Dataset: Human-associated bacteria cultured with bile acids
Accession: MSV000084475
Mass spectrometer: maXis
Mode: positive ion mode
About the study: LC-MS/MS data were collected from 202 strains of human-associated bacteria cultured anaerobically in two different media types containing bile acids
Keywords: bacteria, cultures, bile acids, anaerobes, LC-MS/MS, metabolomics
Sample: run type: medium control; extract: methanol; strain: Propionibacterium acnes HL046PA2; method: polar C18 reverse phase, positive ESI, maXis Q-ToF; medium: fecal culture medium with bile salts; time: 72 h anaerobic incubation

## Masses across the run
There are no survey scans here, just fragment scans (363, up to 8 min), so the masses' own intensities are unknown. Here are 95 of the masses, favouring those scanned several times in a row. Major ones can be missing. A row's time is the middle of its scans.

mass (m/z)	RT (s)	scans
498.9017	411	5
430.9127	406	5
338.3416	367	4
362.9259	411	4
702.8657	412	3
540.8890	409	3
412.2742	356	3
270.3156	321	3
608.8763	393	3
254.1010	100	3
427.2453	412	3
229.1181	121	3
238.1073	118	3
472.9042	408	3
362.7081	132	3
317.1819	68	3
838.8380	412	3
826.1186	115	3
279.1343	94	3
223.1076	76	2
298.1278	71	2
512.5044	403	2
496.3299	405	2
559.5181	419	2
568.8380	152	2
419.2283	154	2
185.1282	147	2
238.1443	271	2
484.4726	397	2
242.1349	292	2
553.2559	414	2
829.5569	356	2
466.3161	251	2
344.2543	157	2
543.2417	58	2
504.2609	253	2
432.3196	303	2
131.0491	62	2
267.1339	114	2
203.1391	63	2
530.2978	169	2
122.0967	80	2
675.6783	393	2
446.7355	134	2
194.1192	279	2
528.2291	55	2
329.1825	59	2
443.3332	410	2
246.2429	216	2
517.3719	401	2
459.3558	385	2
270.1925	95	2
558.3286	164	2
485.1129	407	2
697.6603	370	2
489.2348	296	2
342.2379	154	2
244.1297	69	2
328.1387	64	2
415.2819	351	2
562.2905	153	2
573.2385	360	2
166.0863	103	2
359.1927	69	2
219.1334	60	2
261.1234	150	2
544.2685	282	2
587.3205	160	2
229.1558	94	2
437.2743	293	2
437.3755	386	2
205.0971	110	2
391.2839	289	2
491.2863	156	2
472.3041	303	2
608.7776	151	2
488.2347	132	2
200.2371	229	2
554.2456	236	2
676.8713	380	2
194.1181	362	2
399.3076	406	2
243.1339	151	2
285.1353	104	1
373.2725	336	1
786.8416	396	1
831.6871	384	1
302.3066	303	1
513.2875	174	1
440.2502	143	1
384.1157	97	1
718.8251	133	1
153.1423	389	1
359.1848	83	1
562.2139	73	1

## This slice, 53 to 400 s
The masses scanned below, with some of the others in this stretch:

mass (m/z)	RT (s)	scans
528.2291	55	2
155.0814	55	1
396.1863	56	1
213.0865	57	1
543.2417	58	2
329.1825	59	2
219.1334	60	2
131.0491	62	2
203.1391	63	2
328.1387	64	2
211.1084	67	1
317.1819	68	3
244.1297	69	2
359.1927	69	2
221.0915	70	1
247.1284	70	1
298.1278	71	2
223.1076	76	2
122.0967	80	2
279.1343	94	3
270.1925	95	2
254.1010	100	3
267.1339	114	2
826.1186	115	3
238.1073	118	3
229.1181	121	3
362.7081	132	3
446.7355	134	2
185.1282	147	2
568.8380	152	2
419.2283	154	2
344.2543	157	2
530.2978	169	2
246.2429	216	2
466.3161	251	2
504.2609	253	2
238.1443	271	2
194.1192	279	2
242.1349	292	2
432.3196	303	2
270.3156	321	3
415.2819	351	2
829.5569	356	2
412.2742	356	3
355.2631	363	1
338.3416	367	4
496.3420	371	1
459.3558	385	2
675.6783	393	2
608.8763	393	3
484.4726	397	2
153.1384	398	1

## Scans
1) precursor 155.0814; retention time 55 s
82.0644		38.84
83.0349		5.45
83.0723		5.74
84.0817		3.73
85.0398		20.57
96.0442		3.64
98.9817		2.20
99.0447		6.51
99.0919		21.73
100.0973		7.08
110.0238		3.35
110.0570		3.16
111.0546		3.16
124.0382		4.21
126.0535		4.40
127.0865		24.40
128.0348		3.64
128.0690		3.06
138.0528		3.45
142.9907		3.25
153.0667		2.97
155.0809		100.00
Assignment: Likely Cyclo-prolylglycine, O=C1NCC(=O)N2CCCC12 or a close isomer (C7H10N2O2, [M+H]+). (p = 0.76). Class: Carboxylic acids and derivatives.
Annotated peaks: m/z 82.0644 C5H8N+ (C2H3NO2 lost); m/z 85.0398 C3H5N2O+ (C4H6O lost); m/z 96.0442 C5H6NO+ (C2H5NO lost); m/z 99.0447 C5H7O2+ (C2H4N2 lost); m/z 99.0919 C5H11N2+ (C2O2 lost); m/z 110.0238 C5H4NO2+ (C2H7N lost); m/z 111.0546 C5H7N2O+ (C2H4O lost); m/z 124.0382 C6H6NO2+ (CH5N lost); m/z 127.0865 C6H11N2O+ (CO lost); m/z 155.0809 precursor

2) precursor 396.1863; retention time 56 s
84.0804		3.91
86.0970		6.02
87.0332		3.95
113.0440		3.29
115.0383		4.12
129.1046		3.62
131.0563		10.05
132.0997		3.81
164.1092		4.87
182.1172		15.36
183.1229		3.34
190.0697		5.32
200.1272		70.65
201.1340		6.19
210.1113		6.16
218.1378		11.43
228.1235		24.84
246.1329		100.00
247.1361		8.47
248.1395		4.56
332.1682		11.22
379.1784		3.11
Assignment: Ion C16H30NO10+, likely [M+H]+ of C16H29NO10; structure open. (p = 0.80).
Annotated peaks: m/z 86.0970 C5H12N+; m/z 115.0383 C5H7O3+; m/z 182.1172 C10H16NO2+; m/z 190.0697 C7H12NO5+; m/z 200.1272 C10H18NO3+ (C6H12O7 lost); m/z 210.1113 C11H16NO3+; m/z 218.1378 C10H20NO4+ (C6H10O6 lost); m/z 228.1235 C11H18NO4+ (C5H12O6 lost); m/z 246.1329 C11H20NO5+ (C5H10O5 lost); m/z 332.1682 C15H26NO7+ (CH2O2 + H2O lost)

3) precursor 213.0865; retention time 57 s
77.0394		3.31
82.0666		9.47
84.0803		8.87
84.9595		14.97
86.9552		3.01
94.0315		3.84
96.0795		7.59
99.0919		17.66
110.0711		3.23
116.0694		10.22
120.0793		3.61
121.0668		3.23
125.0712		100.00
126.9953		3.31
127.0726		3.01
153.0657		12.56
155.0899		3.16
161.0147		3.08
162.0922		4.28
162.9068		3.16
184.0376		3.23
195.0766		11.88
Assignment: Ion C9H13N2O4+, likely [M+H]+ of C9H12N2O4; structure open. (p = 0.74).
Possible structures for C9H12N2O4 [M+H]+ (probability): O=C(O)CC1NC(=O)C2CCCN2C1=O (0.15); (1,3-dimethyl-2,6-dioxopyrimidin-4-yl)methyl acetate, CC(=O)OCc1cc(=O)n(C)c(=O)n1C (0.04); something else (0.81)
Annotated peaks: m/z 84.0803 C5H10N+ (C4H3NO4 lost); m/z 99.0919 C5H11N2+ (C4H2O4 lost); m/z 125.0712 C6H9N2O+ (C3H4O3 lost); m/z 153.0657 C7H9N2O2+ (C2H4O2 lost); m/z 195.0766 C9H11N2O3+ (H2O lost)

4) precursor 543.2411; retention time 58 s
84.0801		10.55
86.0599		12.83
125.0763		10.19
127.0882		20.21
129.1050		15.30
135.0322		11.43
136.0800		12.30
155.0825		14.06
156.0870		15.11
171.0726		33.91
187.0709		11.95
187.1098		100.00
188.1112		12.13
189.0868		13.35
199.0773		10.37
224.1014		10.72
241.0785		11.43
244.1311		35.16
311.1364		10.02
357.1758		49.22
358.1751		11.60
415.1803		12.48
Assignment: Ion C22H35N6O10+, likely [M+H]+ of C22H34N6O10; structure open. A better scan would help confirm this. (p = 0.85).
Annotated peaks: m/z 84.0801 C5H10N+; m/z 86.0599 C4H8NO+; m/z 135.0322 C7H5NO2+•; m/z 156.0870 C5H10N5O+; m/z 187.0709 C7H11N2O4+; m/z 187.1098 C11H13N3+•; m/z 189.0868 C7H13N2O4+; m/z 241.0785 C5H13N4O7+; m/z 358.1751 C19H24N3O4+ (C3H11N3O6 lost)

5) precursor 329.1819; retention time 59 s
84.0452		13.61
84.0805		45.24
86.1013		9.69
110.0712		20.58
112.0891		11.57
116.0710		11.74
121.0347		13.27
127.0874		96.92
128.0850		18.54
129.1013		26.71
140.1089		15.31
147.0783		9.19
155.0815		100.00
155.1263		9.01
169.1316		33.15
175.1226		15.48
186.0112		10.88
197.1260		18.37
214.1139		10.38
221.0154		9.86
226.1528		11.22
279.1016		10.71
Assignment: Ion formula probably C14H25N4O5+. (p = 0.80).
Annotated peaks: m/z 84.0452 C4H6NO+; m/z 84.0805 C5H10N+; m/z 110.0712 C5H8N3+; m/z 116.0710 C5H10NO2+; m/z 127.0874 C6H11N2O+; m/z 129.1013 C6H13N2O+; m/z 155.0815 C7H11N2O2+ (C7H14N2O3 lost); m/z 175.1226 C11H15N2+ (C3H10N2O5 lost)

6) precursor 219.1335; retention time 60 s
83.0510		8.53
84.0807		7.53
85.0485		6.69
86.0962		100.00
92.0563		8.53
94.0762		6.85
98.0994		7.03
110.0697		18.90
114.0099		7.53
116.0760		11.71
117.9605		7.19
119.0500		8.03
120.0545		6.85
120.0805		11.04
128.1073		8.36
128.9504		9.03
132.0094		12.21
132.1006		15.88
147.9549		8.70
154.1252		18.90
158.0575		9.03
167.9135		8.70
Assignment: Ion formula probably C9H19N2O4+. (p = 0.73). Class: Carboxylic acids and derivatives.
Annotated peaks: m/z 84.0807 C5H10N+ (C4H9NO4 lost); m/z 86.0962 C5H12N+ (C4H7NO4 lost); m/z 120.0805 C8H10N+; m/z 128.1073 C7H14NO+ (C2H5NO3 lost)

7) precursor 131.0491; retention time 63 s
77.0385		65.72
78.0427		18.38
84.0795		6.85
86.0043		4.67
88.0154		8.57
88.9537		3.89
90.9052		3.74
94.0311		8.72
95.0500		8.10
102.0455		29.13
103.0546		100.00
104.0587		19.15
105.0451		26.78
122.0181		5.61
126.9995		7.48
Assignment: The ion is C9H7O+. A better scan would help confirm this. (p = 0.98).
Annotated peaks: m/z 77.0385 C6H5+ (C3H2O lost); m/z 102.0455 C8H6+•; m/z 103.0546 C8H7+ (CO lost)

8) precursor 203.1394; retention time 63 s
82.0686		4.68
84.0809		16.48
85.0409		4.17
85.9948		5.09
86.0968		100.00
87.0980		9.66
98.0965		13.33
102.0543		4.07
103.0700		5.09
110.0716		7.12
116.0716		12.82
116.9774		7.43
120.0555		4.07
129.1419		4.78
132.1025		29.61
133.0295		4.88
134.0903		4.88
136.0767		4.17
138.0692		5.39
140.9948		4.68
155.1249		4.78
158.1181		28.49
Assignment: Ion C9H19N2O3+, likely [M+H]+ of C9H18N2O3; structure open. (p = 0.86). Class: Carboxylic acids and derivatives.
Annotated peaks: m/z 84.0809 C5H10N+ (C4H9NO3 lost); m/z 86.0968 C5H12N+ (C4H7NO3 lost); m/z 98.0965 C6H12N+ (C3H7NO3 lost); m/z 102.0543 C4H8NO2+ (C5H11NO lost); m/z 132.1025 C6H14NO2+ (C3H5NO lost); m/z 158.1181 C8H16NO2+ (CH3NO lost)

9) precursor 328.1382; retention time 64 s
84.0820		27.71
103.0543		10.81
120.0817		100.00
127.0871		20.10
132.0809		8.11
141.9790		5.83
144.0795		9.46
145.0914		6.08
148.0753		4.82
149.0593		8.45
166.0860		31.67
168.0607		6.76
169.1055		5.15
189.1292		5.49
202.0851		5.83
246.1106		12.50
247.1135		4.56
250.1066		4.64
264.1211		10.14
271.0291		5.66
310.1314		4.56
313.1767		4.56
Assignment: The ion is C15H22NO7+. A better scan would help confirm this.

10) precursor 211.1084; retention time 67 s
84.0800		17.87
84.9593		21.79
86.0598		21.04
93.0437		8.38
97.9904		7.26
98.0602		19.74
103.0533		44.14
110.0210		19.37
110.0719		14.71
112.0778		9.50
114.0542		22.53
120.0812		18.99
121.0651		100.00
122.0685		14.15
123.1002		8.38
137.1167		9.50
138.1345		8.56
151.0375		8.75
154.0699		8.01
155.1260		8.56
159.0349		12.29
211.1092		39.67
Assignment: Ion formula probably C10H15N2O3+. (p = 0.53).
Annotated peaks: m/z 84.0800 C5H10N+ (C5H5NO3 lost); m/z 86.0598 C4H8NO+ (C6H7NO2 lost); m/z 93.0437 C5H5N2+ (C5H10O3 lost); m/z 98.0602 C5H8NO+ (C5H7NO2 lost); m/z 103.0533 C8H7+ (C2H8N2O3 lost); m/z 114.0542 C5H8NO2+ (C5H7NO lost); m/z 120.0812 C8H10N+ (C2H5NO3 lost); m/z 121.0651 C8H9O+ (C2H6N2O2 lost); m/z 211.1092 precursor

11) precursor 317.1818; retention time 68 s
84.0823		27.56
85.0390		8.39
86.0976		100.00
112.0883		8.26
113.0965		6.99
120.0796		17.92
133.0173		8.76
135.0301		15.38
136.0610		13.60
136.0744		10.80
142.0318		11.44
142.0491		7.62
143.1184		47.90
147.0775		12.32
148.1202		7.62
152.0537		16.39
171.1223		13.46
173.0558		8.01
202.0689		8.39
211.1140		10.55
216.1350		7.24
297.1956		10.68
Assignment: The ion is C13H25N4O5+. A better scan would help confirm this.

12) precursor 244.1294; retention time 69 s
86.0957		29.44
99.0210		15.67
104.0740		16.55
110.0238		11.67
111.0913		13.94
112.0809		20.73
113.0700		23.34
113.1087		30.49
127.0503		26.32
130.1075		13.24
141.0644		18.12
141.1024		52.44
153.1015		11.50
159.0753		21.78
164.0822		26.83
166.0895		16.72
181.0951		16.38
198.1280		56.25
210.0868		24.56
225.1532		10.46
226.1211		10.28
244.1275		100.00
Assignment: Ion formula probably C10H18N3O4+. A better scan would help confirm this.

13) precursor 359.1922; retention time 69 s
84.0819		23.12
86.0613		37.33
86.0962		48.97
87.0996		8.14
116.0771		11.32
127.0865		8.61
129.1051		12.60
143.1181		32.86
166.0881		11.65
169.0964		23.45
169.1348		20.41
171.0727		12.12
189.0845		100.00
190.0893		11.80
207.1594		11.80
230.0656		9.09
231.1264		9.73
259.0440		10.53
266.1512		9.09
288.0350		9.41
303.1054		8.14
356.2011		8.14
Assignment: The ion is C15H27N4O6+. A better scan would help confirm this.

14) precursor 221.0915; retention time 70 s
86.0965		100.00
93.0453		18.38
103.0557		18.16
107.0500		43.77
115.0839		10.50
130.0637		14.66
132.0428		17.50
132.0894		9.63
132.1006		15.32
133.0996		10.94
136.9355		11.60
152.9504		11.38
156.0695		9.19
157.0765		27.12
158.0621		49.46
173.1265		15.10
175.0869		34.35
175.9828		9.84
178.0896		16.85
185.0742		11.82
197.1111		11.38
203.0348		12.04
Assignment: The ion is C11H13N2O3+. A better scan would help confirm this.

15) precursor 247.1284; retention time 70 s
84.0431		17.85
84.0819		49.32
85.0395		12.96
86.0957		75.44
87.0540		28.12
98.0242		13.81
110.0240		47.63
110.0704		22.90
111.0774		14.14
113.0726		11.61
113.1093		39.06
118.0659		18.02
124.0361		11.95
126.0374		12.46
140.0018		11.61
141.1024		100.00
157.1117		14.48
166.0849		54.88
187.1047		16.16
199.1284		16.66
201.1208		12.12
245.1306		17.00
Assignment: The ion is C10H19N2O5+. A better scan would help confirm this.

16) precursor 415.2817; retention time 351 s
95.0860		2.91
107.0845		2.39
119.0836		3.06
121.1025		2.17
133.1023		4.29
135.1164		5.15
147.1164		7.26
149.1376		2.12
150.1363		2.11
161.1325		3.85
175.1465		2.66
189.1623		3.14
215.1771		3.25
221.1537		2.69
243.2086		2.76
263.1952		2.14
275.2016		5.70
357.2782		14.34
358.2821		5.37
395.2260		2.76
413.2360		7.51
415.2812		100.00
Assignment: [M+Na]+ of C24H40O4: ChenoDeoxyCholic acid, CC(CCC(=O)O)C1CCC2C3C(O)CC4CC(O)CCC4(C)C3CCC12C, or an isomer much like it. (p = 0.91). Class: Steroids and steroid derivatives.
Annotated peaks: m/z 95.0860 C7H11+; m/z 107.0845 C8H11+; m/z 135.1164 C10H15+; m/z 147.1164 C11H15+; m/z 161.1325 C12H17+; m/z 221.1537 C14H21O2+ (C10H19NaO2 lost); m/z 275.2016 C18H27O2+ (C6H13NaO2 lost); m/z 415.2812 precursor

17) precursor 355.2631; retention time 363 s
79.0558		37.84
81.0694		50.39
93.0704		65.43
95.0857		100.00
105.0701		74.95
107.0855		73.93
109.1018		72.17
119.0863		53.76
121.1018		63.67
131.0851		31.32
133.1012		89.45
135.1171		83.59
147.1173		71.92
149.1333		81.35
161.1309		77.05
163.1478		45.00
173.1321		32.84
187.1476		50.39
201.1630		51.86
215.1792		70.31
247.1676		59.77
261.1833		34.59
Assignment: The ion is C24H35O2+. (p = 1.00). Class: Steroids and steroid derivatives.
Annotated peaks: m/z 81.0694 C6H9+; m/z 93.0704 C7H9+; m/z 95.0857 C7H11+; m/z 105.0701 C8H9+; m/z 107.0855 C8H11+; m/z 109.1018 C8H13+; m/z 119.0863 C9H11+; m/z 121.1018 C9H13+; m/z 131.0851 C10H11+; m/z 133.1012 C10H13+; m/z 135.1171 C10H15+; m/z 147.1173 C11H15+; m/z 149.1333 C11H17+; m/z 163.1478 C12H19+ (C12H16O2 lost); m/z 173.1321 C13H17+ (C11H18O2 lost); m/z 187.1476 C14H19+ (C10H16O2 lost); m/z 201.1630 C15H21+ (C9H14O2 lost); m/z 215.1792 C16H23+ (C8H12O2 lost); m/z 247.1676 C16H23O2+ (C8H12 lost); m/z 261.1833 C17H25O2+ (C7H10 lost)

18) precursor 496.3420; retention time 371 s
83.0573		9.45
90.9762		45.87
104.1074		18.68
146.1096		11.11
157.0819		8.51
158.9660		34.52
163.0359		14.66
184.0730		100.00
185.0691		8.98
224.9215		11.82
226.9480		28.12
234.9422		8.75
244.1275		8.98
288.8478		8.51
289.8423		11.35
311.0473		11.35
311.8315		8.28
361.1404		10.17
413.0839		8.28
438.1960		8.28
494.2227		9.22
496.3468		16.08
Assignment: Lipid: LPC 16:0 (C24H50NO7P, [M+H]+).
Annotated peaks: m/z 104.1074 C5H14NO+; m/z 184.0730 C5H15NO4P+

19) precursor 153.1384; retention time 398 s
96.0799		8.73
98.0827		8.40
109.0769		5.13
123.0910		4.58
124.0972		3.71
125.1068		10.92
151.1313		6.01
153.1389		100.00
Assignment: The ion is C9H17N2+. (p = 1.00).
Annotated peaks: m/z 96.0799 C6H10N+ (C3H7N lost); m/z 109.0769 C6H9N2+ (C3H8 lost); m/z 123.0910 C7H11N2+ (C2H6 lost); m/z 125.1068 C7H13N2+ (C2H4 lost); m/z 153.1389 precursor

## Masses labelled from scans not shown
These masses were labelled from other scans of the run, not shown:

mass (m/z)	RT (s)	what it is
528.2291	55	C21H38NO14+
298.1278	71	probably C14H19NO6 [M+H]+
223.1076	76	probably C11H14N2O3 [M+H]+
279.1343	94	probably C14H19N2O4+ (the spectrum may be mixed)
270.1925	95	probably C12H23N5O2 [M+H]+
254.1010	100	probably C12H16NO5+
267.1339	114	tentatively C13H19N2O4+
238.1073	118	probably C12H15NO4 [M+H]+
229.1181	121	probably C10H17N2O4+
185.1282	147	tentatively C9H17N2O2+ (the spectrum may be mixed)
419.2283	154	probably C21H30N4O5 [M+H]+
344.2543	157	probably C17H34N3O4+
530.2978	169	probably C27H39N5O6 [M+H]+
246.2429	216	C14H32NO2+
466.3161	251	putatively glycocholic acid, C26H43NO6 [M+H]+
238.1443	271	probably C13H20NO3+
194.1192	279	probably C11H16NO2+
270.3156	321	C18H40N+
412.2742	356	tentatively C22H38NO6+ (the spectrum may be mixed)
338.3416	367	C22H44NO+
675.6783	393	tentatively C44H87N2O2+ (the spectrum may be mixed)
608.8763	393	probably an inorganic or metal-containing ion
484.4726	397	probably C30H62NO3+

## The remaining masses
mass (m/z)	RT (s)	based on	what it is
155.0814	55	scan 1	likely Cyclo-prolylglycine or an isomer, C7H10N2O2 [M+H]+
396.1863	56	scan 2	probably C16H29NO10 [M+H]+
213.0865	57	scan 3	probably C9H12N2O4 [M+H]+
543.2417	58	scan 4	probably C22H34N6O10 [M+H]+
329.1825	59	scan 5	tentatively C14H25N4O5+
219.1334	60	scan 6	tentatively C9H19N2O4+
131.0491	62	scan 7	probably C9H7O+
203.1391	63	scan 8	probably C9H18N2O3 [M+H]+
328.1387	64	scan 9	probably C15H22NO7+
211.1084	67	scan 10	tentatively C10H15N2O3+
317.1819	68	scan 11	probably C13H25N4O5+
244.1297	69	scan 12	tentatively C10H18N3O4+
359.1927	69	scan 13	probably C15H27N4O6+
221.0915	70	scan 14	probably C11H13N2O3+
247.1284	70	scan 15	probably C10H19N2O5+
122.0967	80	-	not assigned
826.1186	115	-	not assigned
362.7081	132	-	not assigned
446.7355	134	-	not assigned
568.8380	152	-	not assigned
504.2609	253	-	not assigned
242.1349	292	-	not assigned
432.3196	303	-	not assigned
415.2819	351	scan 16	ChenoDeoxyCholic acid or an isomer, C24H40O4 [M+Na]+
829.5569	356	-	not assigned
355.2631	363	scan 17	C24H35O2+
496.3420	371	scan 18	LPC 16:0, C24H50NO7P [M+H]+
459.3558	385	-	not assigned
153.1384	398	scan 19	C9H17N2+